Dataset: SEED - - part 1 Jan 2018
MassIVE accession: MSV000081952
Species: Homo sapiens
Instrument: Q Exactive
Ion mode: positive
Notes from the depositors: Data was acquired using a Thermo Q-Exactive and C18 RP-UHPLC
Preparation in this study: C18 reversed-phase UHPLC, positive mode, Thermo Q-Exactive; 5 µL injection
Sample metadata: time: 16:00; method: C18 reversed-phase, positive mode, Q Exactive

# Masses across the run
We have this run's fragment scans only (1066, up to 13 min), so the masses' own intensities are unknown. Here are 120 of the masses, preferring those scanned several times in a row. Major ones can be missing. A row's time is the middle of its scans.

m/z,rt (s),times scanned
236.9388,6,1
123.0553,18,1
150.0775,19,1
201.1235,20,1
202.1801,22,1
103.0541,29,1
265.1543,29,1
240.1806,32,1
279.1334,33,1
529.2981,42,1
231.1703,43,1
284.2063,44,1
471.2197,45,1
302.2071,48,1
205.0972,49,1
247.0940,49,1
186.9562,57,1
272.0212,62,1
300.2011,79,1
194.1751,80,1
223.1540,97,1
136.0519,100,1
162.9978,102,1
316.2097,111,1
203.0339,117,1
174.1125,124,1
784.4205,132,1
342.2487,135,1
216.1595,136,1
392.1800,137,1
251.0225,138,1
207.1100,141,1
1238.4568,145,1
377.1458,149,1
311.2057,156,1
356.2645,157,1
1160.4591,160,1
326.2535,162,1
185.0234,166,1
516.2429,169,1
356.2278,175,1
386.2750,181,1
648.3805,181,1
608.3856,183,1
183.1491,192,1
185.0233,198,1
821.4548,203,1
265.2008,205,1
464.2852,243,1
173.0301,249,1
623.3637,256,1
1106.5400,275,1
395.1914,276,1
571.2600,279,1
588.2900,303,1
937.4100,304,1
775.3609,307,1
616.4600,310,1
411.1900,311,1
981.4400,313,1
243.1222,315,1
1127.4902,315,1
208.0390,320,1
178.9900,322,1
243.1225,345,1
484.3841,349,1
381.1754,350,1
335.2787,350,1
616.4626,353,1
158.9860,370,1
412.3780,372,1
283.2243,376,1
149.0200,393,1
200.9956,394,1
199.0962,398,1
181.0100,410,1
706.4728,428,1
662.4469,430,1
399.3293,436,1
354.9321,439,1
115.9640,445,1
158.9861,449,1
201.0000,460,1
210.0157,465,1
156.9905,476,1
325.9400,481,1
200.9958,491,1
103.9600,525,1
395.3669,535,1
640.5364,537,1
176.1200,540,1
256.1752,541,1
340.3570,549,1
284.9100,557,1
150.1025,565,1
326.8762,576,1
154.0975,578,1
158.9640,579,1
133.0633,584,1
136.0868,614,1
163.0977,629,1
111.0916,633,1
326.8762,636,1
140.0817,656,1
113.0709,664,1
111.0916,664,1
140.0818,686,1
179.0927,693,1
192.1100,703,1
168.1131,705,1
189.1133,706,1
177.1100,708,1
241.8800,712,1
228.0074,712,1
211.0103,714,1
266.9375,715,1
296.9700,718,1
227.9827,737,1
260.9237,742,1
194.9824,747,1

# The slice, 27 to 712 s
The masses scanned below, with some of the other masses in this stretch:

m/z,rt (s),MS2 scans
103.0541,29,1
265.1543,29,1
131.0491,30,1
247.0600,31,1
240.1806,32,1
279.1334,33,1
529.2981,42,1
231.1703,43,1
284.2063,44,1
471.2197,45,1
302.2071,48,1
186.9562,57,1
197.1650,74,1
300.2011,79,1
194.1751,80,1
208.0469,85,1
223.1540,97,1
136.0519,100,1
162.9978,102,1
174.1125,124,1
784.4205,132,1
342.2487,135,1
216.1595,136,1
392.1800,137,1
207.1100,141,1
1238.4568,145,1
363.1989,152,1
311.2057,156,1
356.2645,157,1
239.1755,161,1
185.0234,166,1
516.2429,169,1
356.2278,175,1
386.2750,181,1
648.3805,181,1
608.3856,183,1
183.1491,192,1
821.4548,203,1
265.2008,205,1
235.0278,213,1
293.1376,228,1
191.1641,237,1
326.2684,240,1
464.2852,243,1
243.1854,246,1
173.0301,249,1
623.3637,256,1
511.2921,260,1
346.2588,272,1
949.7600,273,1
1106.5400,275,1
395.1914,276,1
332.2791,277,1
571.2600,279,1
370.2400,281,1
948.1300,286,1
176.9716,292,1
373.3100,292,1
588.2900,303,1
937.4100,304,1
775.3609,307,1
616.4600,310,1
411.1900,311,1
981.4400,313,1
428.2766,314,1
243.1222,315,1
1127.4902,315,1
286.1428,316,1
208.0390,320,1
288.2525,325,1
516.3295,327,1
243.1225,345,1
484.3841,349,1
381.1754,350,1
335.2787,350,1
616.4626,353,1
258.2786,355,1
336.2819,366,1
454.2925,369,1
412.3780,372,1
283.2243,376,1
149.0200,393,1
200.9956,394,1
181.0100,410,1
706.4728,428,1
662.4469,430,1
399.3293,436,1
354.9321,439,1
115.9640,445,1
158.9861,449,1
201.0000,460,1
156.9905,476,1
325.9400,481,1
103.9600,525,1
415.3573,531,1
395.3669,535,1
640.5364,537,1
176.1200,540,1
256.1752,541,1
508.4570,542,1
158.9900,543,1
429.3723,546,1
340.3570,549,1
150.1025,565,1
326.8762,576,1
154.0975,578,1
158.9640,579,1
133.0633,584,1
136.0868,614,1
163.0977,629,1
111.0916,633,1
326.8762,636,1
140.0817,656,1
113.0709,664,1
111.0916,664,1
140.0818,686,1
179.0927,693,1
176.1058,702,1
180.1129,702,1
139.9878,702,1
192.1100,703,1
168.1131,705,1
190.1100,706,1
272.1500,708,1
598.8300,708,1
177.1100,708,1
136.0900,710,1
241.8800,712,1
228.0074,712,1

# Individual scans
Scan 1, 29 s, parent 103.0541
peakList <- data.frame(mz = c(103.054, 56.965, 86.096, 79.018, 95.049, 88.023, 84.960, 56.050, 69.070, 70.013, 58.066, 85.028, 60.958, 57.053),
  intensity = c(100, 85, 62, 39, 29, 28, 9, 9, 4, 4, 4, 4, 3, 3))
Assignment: Not annotated.

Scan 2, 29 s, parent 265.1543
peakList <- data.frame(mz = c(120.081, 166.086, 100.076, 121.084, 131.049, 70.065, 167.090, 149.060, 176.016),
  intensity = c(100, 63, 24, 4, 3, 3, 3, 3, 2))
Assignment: [M+H]+ of C14H20N2O3; a weak lead is 2-(5-aminopentanoylamino)-3-phenylpropanoic acid, NCCCCC(=O)NC(Cc1ccccc1)C(=O)O or something close to it. (p = 0.52). Likely class: Carboxylic acids and derivatives.
Chance of each structure for C14H20N2O3 [M+H]+:
  2-(5-aminopentanoylamino)-3-phenylpropanoic acid, NCCCCC(=O)NC(Cc1ccccc1)C(=O)O (24%)
  2-(4-aminopentanoylamino)-3-phenylpropanoic acid, CC(N)CCC(=O)NC(Cc1ccccc1)C(=O)O (11%)
  2-[(4-amino-2-methylbutanoyl)amino]-3-phenylpropanoic acid, CC(CCN)C(=O)NC(Cc1ccccc1)C(=O)O (4%)
  none of these (61%)
Annotated peaks:
  m/z 100.076 C5H10NO+
  m/z 120.081 C8H10N+
  m/z 166.086 C9H12NO2+ loss of C5H9NO

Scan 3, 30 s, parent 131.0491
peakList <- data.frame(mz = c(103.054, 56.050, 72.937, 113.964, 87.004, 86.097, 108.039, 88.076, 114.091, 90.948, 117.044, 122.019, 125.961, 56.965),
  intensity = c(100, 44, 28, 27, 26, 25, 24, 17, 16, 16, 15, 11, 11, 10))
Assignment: Mass differences fit CO to 103.054. Low-mass fragments fit 103.054 C8H7+, 56.050 C3H6N+.

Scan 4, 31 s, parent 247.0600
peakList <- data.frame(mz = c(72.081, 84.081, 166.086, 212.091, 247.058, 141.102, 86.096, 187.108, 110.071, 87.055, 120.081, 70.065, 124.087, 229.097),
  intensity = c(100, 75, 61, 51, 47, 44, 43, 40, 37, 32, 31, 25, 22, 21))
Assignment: Low-mass fragments fit 124.087 C6H10N3+, 110.071 C5H8N3+, 87.055 C3H7N2O+, 86.096 C5H12N+, 84.081 C5H10N+, 72.081 C4H10N+, 70.065 C4H8N+. Often a marker: 110.071 (histidine immonium), 86.096 (leucine or isoleucine immonium), 84.081 (lysine or pipecolate immonium); isomers are possible.

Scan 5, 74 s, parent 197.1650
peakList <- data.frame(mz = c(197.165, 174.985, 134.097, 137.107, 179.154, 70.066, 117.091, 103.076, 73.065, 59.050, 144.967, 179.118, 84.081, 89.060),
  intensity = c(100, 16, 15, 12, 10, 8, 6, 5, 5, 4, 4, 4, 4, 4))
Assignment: Ion formula probably C11H21N2O+. (p = 0.65).
Annotated peaks:
  m/z 59.050 C3H7O+
  m/z 70.066 C4H8N+
  m/z 73.065 C4H9O+
  m/z 84.081 C5H10N+
  m/z 134.097 C9H12N+
  m/z 137.107 C8H13N2+ loss of C3H8O
  m/z 179.154 C11H19N2+ loss of H2O
  m/z 197.165 C11H21N2O+ (precursor)

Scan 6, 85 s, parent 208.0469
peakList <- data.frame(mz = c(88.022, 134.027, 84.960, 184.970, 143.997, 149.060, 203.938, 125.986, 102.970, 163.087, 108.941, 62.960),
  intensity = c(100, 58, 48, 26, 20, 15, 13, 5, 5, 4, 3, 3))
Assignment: C7H14NO2S2+; most likely C7H13NO2S2 as [M+H]+. No structure assigned. (p = 0.89).
Chance of each structure for C7H13NO2S2 [M+H]+:
  methyl 3-(dimethylcarbamothioylsulfanyl)propanoate, COC(=O)CCSC(=S)N(C)C (28%)
  CC(CC(=O)O)SC(=S)N(C)C (in silico) (7%)
  none of these (65%)
Annotated peaks:
  m/z 88.022 C3H6NS+
  m/z 134.027 C4H8NO2S+ loss of C3H6S

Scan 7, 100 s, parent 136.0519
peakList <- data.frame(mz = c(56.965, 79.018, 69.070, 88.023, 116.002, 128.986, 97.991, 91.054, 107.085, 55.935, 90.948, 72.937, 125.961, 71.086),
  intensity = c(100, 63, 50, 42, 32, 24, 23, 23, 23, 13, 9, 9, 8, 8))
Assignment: Low-mass fragments fit 91.054 C7H7+, 79.018 C5H3O+, 71.086 C5H11+, 69.070 C5H9+. Often a marker: 91.054 (benzyl or tropylium); isomers are possible.

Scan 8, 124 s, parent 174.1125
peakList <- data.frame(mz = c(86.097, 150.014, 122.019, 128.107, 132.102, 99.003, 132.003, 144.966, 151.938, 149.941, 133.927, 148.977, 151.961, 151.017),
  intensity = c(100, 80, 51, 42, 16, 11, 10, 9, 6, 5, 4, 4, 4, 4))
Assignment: [M+H]+ of C8H15NO3; a weak lead is N-acetyl-l-leucine, CC(=O)NC(CC(C)C)C(=O)O or something close to it. (p = 0.59). Likely class: Carboxylic acids and derivatives. This scan alone may not settle the call.
Annotated peaks:
  m/z 86.097 C5H12N+ loss of C3H4O3
  m/z 128.107 C7H14NO+ loss of CH2O2
  m/z 132.102 C6H14NO2+ loss of C2H2O

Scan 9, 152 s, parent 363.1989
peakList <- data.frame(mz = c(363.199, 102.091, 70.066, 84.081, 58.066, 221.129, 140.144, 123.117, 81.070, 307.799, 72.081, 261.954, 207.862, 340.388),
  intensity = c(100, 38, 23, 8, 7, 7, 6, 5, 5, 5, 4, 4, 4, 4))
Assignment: Low-mass fragments fit 140.144 C9H18N+, 123.117 C9H15+, 102.091 C5H12NO+, 84.081 C5H10N+, 81.070 C6H9+, 72.081 C4H10N+, 70.066 C4H8N+, 58.066 C3H8N+. Often a marker: 84.081 (lysine or pipecolate immonium), 70.066 (proline immonium); isomers are possible.

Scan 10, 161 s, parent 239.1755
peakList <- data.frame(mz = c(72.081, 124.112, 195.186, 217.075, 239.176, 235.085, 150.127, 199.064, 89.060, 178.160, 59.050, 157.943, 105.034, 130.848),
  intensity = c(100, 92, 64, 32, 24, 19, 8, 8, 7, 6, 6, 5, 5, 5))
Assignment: Ion formula probably C13H23N2O2+. (p = 0.76).
Annotated peaks:
  m/z 59.050 C3H7O+
  m/z 72.081 C4H10N+
  m/z 105.034 C7H5O+
  m/z 124.112 C8H14N+
  m/z 150.127 C10H16N+ loss of C3H7NO2
  m/z 178.160 C12H20N+ loss of CH3NO2
  m/z 195.186 C12H23N2+ loss of CO2
  m/z 239.176 C13H23N2O2+ (precursor)

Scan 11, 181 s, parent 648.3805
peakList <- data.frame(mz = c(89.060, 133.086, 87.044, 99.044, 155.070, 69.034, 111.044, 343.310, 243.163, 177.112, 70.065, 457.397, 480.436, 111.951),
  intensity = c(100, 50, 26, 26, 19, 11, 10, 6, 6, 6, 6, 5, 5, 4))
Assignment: C28H58NO15+; most likely C28H54O15 as [M+NH4]+. No structure assigned. (p = 0.85).
Chance of each structure for C28H54O15 [M+NH4]+:
  O=C(O)CCCCC(=O)OCCOCCOCCOCCOCCOCCOCCOCCOCCOCCOCCO (20%)
  OCCOCCOCCOCCOCCOCCOC1COC2C(OCCOCCOCCOCCOCCO)COC12 (in silico) (5%)
  none of these (75%)
Annotated peaks:
  m/z 69.034 C4H5O+
  m/z 87.044 C4H7O2+
  m/z 89.060 C4H9O2+
  m/z 99.044 C5H7O2+
  m/z 111.044 C6H7O2+
  m/z 133.086 C6H13O3+
  m/z 155.070 C8H11O3+
  m/z 177.112 C8H17O4+

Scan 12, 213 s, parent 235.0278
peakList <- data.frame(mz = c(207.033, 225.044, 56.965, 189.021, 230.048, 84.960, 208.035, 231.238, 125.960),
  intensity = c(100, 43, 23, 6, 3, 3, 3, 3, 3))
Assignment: Likely siloxane background ion. (p = 0.95)

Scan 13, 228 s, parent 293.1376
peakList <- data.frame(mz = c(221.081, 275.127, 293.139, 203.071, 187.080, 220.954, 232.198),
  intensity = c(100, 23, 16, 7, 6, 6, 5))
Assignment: Ion formula probably C16H21O5+. This scan alone may not settle the call. (p = 0.80).
Annotated peaks:
  m/z 221.081 C12H13O4+ loss of C4H8O
  m/z 275.127 C16H19O4+ loss of H2O
  m/z 293.139 C16H21O5+ (precursor)

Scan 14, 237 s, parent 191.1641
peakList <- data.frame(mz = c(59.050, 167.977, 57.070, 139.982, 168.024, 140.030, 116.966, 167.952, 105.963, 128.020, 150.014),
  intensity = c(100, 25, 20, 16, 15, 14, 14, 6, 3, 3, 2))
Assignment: C10H23O3+; most likely C10H22O3 as [M+H]+. No structure assigned. (p = 0.98). Likely class: Organooxygen compounds.
Chance of each structure for C10H22O3 [M+H]+:
  1-(1-butoxypropan-2-yloxy)propan-2-ol, CCCCOCC(C)OCC(C)O (21%)
  3-(3-butoxypropoxy)propan-1-ol, CCCCOCCCOCCCO (in silico) (5%)
  2-(2-butoxypropoxy)propan-1-ol, CCCCOC(C)COC(C)CO (4%)
  none of these (70%)
Annotated peaks:
  m/z 57.070 C4H9+
  m/z 59.050 C3H7O+

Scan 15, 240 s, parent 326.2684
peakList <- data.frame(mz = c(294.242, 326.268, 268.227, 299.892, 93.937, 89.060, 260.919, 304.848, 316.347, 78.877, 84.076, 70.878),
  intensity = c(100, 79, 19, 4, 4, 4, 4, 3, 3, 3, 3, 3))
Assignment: Composition C19H36NO3+; not identified further. (p = 0.97).
Annotated peaks:
  m/z 268.227 C16H30NO2+ loss of C3H6O
  m/z 294.242 C18H32NO2+ loss of CH4O
  m/z 326.268 C19H36NO3+ (precursor)

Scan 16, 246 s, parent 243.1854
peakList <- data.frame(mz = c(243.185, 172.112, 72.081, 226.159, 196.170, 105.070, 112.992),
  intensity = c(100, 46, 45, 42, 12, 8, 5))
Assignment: C16H23N2+; most likely C16H22N2 as [M+H]+. No structure assigned. (p = 0.90).
Annotated peaks:
  m/z 72.081 C4H10N+
  m/z 105.070 C8H9+
  m/z 172.112 C12H14N+ loss of C4H9N
  m/z 226.159 C16H20N+ loss of NH3
  m/z 243.185 C16H23N2+ (precursor)

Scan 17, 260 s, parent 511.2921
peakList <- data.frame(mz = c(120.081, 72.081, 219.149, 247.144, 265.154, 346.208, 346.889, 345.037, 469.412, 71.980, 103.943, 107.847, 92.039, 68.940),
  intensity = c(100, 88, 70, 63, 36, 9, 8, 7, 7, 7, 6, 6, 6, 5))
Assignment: C28H39N4O5+; most likely C28H38N4O5 as [M+H]+. No structure assigned. (p = 0.97). Likely class: Polypeptides.
Chance of each structure for C28H38N4O5 [M+H]+:
  CC(C)C(N)C(=O)NC(Cc1ccccc1)C(=O)NC(Cc1ccccc1)C(=O)NC(C(=O)O)C(C)C (in silico) (20%)
  Bilaid A, CC(C)C(NC(=O)C(N)Cc1ccccc1)C(=O)NC(C(=O)NC(Cc1ccccc1)C(=O)O)C(C)C (5%)
  none of these (75%)
Annotated peaks:
  m/z 72.081 C4H10N+
  m/z 120.081 C8H10N+
  m/z 219.149 C13H19N2O+
  m/z 247.144 C14H19N2O2+
  m/z 265.154 C14H21N2O3+

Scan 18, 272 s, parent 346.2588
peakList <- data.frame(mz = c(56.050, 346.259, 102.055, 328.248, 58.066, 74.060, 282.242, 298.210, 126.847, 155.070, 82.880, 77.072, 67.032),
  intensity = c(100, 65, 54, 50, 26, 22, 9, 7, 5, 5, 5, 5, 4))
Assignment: C18H36NO5+; most likely C18H35NO5 as [M+H]+. No structure assigned. (p = 0.94).
Annotated peaks:
  m/z 56.050 C3H6N+
  m/z 58.066 C3H8N+
  m/z 74.060 C3H8NO+
  m/z 102.055 C4H8NO2+
  m/z 155.070 C8H11O3+
  m/z 282.242 C17H32NO2+ loss of CH2O2 + H2O
  m/z 328.248 C18H34NO4+ loss of H2O
  m/z 346.259 C18H36NO5+ (precursor)

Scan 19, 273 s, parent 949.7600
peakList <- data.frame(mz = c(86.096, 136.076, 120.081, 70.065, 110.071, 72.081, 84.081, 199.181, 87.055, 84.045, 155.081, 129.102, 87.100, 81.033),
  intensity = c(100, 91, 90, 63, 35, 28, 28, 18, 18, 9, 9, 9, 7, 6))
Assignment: Low-mass fragments fit 155.081 C7H11N2O2+, 136.076 C8H10NO+, 120.081 C8H10N+, 110.071 C5H8N3+, 87.055 C3H7N2O+, 86.096 C5H12N+, 84.081 C5H10N+, 84.045 C4H6NO+, 81.033 C5H5O+, 72.081 C4H10N+, 70.065 C4H8N+. Often a marker: 136.076 (tyrosine immonium), 120.081 (phenylalanine immonium), 110.071 (histidine immonium); isomers are possible.

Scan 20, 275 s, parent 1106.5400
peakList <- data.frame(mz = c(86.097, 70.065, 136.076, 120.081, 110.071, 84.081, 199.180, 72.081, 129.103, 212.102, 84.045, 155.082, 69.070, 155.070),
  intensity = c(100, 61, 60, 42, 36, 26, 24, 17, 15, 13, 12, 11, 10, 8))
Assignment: Low-mass fragments fit 155.082 C7H11N2O2+, 136.076 C8H10NO+, 129.103 C6H13N2O+, 120.081 C8H10N+, 110.071 C5H8N3+, 86.097 C5H12N+, 84.081 C5H10N+, 84.045 C4H6NO+, 72.081 C4H10N+, 70.065 C4H8N+, 69.070 C5H9+. Often a marker: 136.076 (tyrosine immonium), 120.081 (phenylalanine immonium), 110.071 (histidine immonium); isomers are possible.

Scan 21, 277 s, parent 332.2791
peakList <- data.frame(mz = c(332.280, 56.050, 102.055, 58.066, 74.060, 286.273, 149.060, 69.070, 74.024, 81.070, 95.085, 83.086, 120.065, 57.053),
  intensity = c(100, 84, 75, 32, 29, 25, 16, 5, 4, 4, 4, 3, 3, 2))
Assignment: C18H38NO4+; most likely C18H37NO4 as [M+H]+. No structure assigned. (p = 0.87).
Annotated peaks:
  m/z 56.050 C3H6N+
  m/z 58.066 C3H8N+
  m/z 69.070 C5H9+
  m/z 74.024 C2H4NO2+
  m/z 74.060 C3H8NO+
  m/z 81.070 C6H9+
  m/z 95.085 C7H11+
  m/z 102.055 C4H8NO2+
  m/z 286.273 C17H36NO2+ loss of CH2O2
  m/z 332.280 C18H38NO4+ (precursor)

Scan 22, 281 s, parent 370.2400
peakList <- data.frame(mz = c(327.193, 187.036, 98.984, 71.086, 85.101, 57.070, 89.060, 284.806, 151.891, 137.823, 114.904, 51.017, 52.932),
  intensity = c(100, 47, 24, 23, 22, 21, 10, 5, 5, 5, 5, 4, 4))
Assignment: Low-mass fragments fit 89.060 C4H9O2+, 85.101 C6H13+, 71.086 C5H11+, 57.070 C4H9+.

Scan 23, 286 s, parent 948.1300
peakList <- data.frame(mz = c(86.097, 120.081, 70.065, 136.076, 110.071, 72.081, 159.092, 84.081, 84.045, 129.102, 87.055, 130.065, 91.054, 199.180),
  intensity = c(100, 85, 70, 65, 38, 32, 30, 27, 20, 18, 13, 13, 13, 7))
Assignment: Low-mass fragments fit 159.092 C10H11N2+, 136.076 C8H10NO+, 130.065 C9H8N+, 129.102 C6H13N2O+, 120.081 C8H10N+, 110.071 C5H8N3+, 91.054 C7H7+, 87.055 C3H7N2O+, 86.097 C5H12N+, 84.081 C5H10N+, 84.045 C4H6NO+, 72.081 C4H10N+, 70.065 C4H8N+. Often a marker: 159.092 (tryptophan immonium), 136.076 (tyrosine immonium), 120.081 (phenylalanine immonium); isomers are possible.

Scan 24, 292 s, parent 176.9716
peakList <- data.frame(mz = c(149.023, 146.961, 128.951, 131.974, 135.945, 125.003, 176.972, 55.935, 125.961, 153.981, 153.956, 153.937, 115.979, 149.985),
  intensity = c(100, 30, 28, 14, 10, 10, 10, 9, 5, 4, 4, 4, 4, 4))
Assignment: Likely inorganic or metal-containing ion. This scan alone may not settle the call. (p = 0.78)

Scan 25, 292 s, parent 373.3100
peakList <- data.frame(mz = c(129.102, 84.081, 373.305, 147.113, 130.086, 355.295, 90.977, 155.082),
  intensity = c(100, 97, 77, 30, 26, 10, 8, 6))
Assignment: Low-mass fragments fit 155.082 C7H11N2O2+, 147.113 C6H15N2O2+, 130.086 C6H12NO2+, 129.102 C6H13N2O+, 84.081 C5H10N+. Often a marker: 84.081 (lysine or pipecolate immonium); isomers are possible.

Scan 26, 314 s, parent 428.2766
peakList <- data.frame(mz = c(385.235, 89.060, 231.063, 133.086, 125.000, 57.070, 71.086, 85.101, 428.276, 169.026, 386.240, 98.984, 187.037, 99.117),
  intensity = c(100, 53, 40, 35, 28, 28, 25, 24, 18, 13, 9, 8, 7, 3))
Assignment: Formula candidates: C19H43NO7P+ 0.56. If right, neutral C19H42NO7P, [M+H]+. Assuming C19H43NO7P+: assigned product ions: 385.235 C17H38O7P+, 231.063 C6H16O7P+, 187.037 C4H12O6P+, 169.026 C4H10O5P+, 133.086 C6H13O3+, 125.000 C2H6O4P+, 98.984 H4O4P+, 89.060 C4H9O2+, 85.101 C6H13+, 71.086 C5H11+, 57.070 C4H9+.

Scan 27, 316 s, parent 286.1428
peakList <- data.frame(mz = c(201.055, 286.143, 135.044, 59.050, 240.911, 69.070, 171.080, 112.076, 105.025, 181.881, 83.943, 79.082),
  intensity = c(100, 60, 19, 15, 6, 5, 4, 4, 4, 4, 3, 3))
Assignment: Composition C17H20NO3+; not identified further. (p = 1.00). Likely class: Benzodioxoles.
Annotated peaks:
  m/z 59.050 C3H7O+
  m/z 69.070 C5H9+
  m/z 112.076 C6H10NO+
  m/z 135.044 C8H7O2+
  m/z 171.080 C12H11O+
  m/z 201.055 C12H9O3+ loss of C5H11N
  m/z 286.143 C17H20NO3+ (precursor)

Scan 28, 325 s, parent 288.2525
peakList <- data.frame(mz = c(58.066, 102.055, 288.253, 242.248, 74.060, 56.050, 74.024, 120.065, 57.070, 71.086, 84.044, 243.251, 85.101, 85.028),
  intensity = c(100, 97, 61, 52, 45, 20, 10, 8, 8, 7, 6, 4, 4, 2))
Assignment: C16H34NO3+; most likely C16H33NO3 as [M+H]+. No structure assigned. (p = 0.95). Likely class: Carboxylic acids and derivatives.
Annotated peaks:
  m/z 56.050 C3H6N+
  m/z 57.070 C4H9+
  m/z 58.066 C3H8N+
  m/z 71.086 C5H11+
  m/z 74.024 C2H4NO2+
  m/z 74.060 C3H8NO+
  m/z 84.044 C4H6NO+
  m/z 102.055 C4H8NO2+
  m/z 120.065 C4H10NO3+
  m/z 242.248 C15H32NO+ loss of CH2O2
  m/z 288.253 C16H34NO3+ (precursor)

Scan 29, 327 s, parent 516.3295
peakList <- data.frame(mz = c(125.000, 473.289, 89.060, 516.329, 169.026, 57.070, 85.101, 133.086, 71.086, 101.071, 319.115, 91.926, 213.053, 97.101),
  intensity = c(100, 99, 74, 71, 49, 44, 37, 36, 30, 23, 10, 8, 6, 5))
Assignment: Formula candidates: C28H47NNaO6+ 0.14. Low-mass fragments fit 133.086 C6H13O3+, 101.071 C4H9N2O+, 89.060 C4H9O2+, 85.101 C6H13+, 71.086 C5H11+, 57.070 C4H9+. Often a marker: 133.086 (polyethylene glycol unit), 89.060 (polyethylene glycol unit); isomers are possible.

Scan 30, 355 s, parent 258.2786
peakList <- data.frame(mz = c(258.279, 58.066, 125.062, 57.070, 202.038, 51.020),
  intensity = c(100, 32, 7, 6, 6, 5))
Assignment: Composition C16H36NO+; not identified further. (p = 0.95).
Annotated peaks:
  m/z 57.070 C4H9+
  m/z 58.066 C3H8N+
  m/z 258.279 C16H36NO+ (precursor)

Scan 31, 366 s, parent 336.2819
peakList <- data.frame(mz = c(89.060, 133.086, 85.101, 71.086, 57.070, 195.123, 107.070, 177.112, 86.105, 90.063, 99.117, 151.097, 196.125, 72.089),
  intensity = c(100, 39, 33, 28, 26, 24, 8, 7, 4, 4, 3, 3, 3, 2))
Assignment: Low-mass fragments fit 133.086 C6H13O3+, 107.070 C4H11O3+, 89.060 C4H9O2+, 85.101 C6H13+, 71.086 C5H11+, 57.070 C4H9+. Often a marker: 133.086 (polyethylene glycol unit), 89.060 (polyethylene glycol unit); isomers are possible.

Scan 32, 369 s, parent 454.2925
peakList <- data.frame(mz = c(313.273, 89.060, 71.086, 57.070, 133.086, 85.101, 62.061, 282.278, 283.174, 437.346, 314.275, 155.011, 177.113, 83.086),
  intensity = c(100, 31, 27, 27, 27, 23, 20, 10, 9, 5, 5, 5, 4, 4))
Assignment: lysophosphatidylethanolamine; LPE 16:0; C21H44NO7P; [M+H]+. Branching and the place of the chain on the backbone are not determined.
Annotated peaks:
  m/z 57.070 C4H9+
  m/z 62.061 C2H8NO+
  m/z 71.086 C5H11+
  m/z 85.101 C6H13+
  m/z 89.060 C4H9O2+
  m/z 133.086 C6H13O3+
  m/z 155.011 C3H8O5P+
  m/z 177.113 C8H17O4+
  m/z 282.278 C18H36NO+
  m/z 313.273 C19H37O3+

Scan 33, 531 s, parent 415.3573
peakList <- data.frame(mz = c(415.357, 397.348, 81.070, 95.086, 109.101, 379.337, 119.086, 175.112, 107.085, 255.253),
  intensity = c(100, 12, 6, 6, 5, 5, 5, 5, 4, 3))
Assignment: Composition C28H47O2+; not identified further. (p = 1.00). Likely class: Steroids and steroid derivatives.
Annotated peaks:
  m/z 81.070 C6H9+
  m/z 95.086 C7H11+
  m/z 107.085 C8H11+
  m/z 109.101 C8H13+
  m/z 119.086 C9H11+
  m/z 175.112 C12H15O+
  m/z 379.337 C28H43+ loss of 2 H2O
  m/z 397.348 C28H45O+ loss of H2O
  m/z 415.357 C28H47O2+ (precursor)

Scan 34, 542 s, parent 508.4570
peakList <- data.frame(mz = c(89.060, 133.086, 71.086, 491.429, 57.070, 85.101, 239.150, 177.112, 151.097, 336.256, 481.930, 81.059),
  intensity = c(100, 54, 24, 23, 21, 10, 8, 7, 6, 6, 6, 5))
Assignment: C28H62NO6+; most likely C28H58O6 as [M+NH4]+. No structure assigned. (p = 0.91). Likely class: Organooxygen compounds.
Chance of each structure for C28H58O6 [M+NH4]+:
  2-[2-[2-[2-(2-octadecoxyethoxy)ethoxy]ethoxy]ethoxy]ethanol, CCCCCCCCCCCCCCCCCCOCCOCCOCCOCCOCCO (49%)
  none of these (51%)
Annotated peaks:
  m/z 57.070 C4H9+
  m/z 71.086 C5H11+
  m/z 85.101 C6H13+
  m/z 151.097 C6H15O4+
  m/z 239.150 C10H23O6+
  m/z 491.429 C28H59O6+ loss of NH3

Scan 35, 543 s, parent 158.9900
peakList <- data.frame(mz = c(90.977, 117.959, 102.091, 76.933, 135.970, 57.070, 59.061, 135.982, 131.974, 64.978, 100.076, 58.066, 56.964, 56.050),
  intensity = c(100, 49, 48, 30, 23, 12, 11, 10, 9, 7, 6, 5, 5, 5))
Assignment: Not annotated.

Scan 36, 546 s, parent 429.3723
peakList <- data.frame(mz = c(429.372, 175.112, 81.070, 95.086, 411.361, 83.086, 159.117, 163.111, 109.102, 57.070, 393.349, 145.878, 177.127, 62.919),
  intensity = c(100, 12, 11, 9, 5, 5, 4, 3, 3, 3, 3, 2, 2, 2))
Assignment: Composition C29H49O2+; not identified further. (p = 1.00). Likely class: Steroids and steroid derivatives.
Annotated peaks:
  m/z 57.070 C4H9+
  m/z 81.070 C6H9+
  m/z 83.086 C6H11+
  m/z 95.086 C7H11+
  m/z 109.102 C8H13+
  m/z 159.117 C12H15+
  m/z 163.111 C11H15O+
  m/z 175.112 C12H15O+
  m/z 177.127 C12H17O+
  m/z 411.361 C29H47O+ loss of H2O
  m/z 429.372 C29H49O2+ (precursor)

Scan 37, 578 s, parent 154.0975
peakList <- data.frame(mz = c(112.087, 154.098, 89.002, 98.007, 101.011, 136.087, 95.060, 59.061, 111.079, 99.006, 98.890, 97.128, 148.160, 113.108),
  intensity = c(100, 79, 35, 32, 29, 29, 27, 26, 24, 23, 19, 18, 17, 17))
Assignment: C7H12N3O+; most likely C7H11N3O as [M+H]+. No structure assigned.

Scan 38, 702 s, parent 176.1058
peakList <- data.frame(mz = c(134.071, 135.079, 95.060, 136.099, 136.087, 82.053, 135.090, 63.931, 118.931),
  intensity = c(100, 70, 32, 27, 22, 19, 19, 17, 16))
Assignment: Low-mass fragments fit 136.087 C7H10N3+, 134.071 C7H8N3+.

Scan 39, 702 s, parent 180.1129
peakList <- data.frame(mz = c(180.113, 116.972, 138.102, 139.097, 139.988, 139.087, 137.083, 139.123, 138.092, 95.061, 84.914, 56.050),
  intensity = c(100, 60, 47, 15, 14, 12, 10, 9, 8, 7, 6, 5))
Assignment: Composition C9H14N3O+; not identified further. This scan alone may not settle the call.

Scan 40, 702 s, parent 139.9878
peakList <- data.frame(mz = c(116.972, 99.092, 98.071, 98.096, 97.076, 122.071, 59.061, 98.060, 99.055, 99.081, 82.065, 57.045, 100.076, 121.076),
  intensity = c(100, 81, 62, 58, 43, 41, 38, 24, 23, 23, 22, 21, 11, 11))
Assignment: No annotation.

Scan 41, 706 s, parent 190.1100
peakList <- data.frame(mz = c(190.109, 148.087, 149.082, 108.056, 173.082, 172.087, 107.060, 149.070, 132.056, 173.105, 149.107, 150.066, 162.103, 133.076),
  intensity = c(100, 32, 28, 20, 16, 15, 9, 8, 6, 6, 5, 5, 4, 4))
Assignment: Low-mass fragments fit 149.107 C9H13N2+, 149.082 C7H9N4+, 148.087 C8H10N3+, 133.076 C8H9N2+, 132.056 C7H6N3+, 108.056 C5H6N3+, 107.060 C6H7N2+.

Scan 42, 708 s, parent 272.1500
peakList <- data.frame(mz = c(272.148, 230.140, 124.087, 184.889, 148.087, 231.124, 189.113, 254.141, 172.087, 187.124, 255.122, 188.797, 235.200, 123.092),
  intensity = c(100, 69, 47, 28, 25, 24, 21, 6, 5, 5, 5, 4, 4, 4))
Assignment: Mass differences fit C2H2O to 230.140. Low-mass fragments fit 148.087 C8H10N3+, 124.087 C6H10N3+, 123.092 C7H11N2+.

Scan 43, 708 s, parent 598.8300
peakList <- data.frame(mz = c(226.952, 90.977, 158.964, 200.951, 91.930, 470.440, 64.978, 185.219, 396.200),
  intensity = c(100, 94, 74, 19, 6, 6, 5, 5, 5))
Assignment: Likely inorganic or metal-containing ion. (p = 0.80)

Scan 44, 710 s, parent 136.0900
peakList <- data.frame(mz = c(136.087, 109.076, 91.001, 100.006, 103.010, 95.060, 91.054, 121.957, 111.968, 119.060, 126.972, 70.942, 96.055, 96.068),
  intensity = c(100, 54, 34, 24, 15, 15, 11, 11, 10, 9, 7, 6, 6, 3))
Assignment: Low-mass fragments fit 91.054 C7H7+. Often a marker: 91.054 (benzyl or tropylium); isomers are possible.

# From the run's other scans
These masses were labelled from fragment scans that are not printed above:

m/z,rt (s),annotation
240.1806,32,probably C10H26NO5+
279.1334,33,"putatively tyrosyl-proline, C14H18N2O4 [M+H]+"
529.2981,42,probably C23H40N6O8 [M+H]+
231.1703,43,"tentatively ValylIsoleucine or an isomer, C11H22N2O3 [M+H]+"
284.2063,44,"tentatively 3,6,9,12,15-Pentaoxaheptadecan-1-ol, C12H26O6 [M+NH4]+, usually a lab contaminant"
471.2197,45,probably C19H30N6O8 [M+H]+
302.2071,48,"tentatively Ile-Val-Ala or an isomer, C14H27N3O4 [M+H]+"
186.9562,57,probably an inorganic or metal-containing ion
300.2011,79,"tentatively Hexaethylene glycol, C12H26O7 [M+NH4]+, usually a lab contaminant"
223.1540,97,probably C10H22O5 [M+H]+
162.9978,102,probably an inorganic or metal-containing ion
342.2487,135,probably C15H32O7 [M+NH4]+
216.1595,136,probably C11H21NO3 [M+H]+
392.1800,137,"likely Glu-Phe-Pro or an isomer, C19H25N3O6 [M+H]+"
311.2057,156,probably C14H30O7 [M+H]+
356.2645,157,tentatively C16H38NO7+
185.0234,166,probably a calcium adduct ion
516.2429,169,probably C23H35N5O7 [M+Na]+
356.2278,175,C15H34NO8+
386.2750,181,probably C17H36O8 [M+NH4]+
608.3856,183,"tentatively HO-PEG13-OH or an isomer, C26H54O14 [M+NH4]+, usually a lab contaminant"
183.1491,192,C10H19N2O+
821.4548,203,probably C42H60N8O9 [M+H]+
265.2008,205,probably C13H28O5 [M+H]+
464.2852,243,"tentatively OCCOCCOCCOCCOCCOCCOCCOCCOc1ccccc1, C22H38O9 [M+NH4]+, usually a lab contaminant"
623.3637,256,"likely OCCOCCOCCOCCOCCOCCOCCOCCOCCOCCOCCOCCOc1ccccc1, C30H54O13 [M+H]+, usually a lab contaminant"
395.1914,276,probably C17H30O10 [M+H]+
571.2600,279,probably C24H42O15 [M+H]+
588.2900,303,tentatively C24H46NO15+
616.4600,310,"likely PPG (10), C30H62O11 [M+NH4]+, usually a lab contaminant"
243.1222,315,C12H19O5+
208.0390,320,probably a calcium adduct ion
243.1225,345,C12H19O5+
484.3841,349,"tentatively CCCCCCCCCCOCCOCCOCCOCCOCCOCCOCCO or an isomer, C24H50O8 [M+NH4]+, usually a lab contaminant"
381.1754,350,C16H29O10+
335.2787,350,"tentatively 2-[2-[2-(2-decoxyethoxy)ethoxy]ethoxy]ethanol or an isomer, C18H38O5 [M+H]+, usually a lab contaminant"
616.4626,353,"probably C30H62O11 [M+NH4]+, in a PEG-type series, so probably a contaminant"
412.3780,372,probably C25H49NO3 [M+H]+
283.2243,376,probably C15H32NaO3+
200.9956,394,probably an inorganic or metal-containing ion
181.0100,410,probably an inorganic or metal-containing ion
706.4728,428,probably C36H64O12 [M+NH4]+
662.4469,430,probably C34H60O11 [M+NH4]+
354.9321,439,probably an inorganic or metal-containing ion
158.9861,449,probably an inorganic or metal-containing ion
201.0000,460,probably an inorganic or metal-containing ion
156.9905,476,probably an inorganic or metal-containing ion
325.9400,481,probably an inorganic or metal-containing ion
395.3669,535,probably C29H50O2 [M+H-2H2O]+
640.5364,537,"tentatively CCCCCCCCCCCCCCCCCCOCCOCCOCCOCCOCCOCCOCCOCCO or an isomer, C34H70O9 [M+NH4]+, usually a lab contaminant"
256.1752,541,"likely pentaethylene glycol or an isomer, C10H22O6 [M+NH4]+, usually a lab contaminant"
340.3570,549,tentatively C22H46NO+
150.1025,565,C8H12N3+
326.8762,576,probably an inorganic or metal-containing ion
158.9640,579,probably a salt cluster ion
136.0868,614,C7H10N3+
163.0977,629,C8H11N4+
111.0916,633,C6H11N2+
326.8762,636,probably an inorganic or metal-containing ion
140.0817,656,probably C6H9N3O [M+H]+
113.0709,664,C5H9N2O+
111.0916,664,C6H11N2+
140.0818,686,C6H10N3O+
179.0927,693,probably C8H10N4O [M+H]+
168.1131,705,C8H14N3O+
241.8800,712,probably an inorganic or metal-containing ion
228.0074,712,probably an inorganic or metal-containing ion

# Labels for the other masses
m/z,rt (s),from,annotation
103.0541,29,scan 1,not assigned
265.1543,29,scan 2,"tentatively 2-(5-aminopentanoylamino)-3-phenylpropanoic acid or an isomer, C14H20N2O3 [M+H]+"
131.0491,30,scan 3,not assigned
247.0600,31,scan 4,not assigned
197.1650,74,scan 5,tentatively C11H21N2O+
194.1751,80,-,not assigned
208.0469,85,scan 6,probably C7H13NO2S2 [M+H]+
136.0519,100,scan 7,not assigned
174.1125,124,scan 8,"tentatively N-acetyl-l-leucine or an isomer, C8H15NO3 [M+H]+"
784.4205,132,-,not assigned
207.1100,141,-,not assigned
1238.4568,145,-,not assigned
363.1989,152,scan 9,not assigned
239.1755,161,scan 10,tentatively C13H23N2O2+
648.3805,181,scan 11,probably C28H54O15 [M+NH4]+
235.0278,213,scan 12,probably a siloxane background ion
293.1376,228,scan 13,tentatively C16H21O5+
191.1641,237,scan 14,probably C10H22O3 [M+H]+
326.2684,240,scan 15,C19H36NO3+
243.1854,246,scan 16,probably C16H22N2 [M+H]+
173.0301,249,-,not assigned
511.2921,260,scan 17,probably C28H38N4O5 [M+H]+
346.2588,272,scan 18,probably C18H35NO5 [M+H]+
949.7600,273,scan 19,not assigned
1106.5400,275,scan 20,not assigned
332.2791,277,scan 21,probably C18H37NO4 [M+H]+
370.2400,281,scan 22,not assigned
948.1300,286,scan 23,not assigned
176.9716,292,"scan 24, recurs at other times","probably an inorganic or metal-containing ion (perhaps background, or a peak's tail)"
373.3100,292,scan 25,not assigned
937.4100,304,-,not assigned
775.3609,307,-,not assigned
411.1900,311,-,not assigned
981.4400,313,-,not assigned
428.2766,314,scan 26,not assigned
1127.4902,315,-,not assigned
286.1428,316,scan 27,C17H20NO3+
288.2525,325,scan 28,probably C16H33NO3 [M+H]+
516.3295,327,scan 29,not assigned
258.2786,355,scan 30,C16H36NO+
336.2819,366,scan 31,not assigned
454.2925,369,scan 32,"LPE 16:0, C21H44NO7P [M+H]+"
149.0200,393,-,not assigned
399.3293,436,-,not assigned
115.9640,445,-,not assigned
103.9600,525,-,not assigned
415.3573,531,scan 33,C28H47O2+
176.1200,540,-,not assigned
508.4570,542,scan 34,probably C28H58O6 [M+NH4]+
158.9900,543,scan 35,not assigned
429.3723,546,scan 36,C29H49O2+
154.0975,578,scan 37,probably C7H11N3O [M+H]+
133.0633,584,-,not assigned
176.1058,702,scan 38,not assigned
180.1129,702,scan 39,probably C9H14N3O+
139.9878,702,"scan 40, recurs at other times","not assigned (perhaps background, or a peak's tail)"
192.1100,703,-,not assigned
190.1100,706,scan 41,not assigned
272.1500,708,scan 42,not assigned
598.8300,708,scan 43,probably an inorganic or metal-containing ion
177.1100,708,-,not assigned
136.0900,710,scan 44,not assigned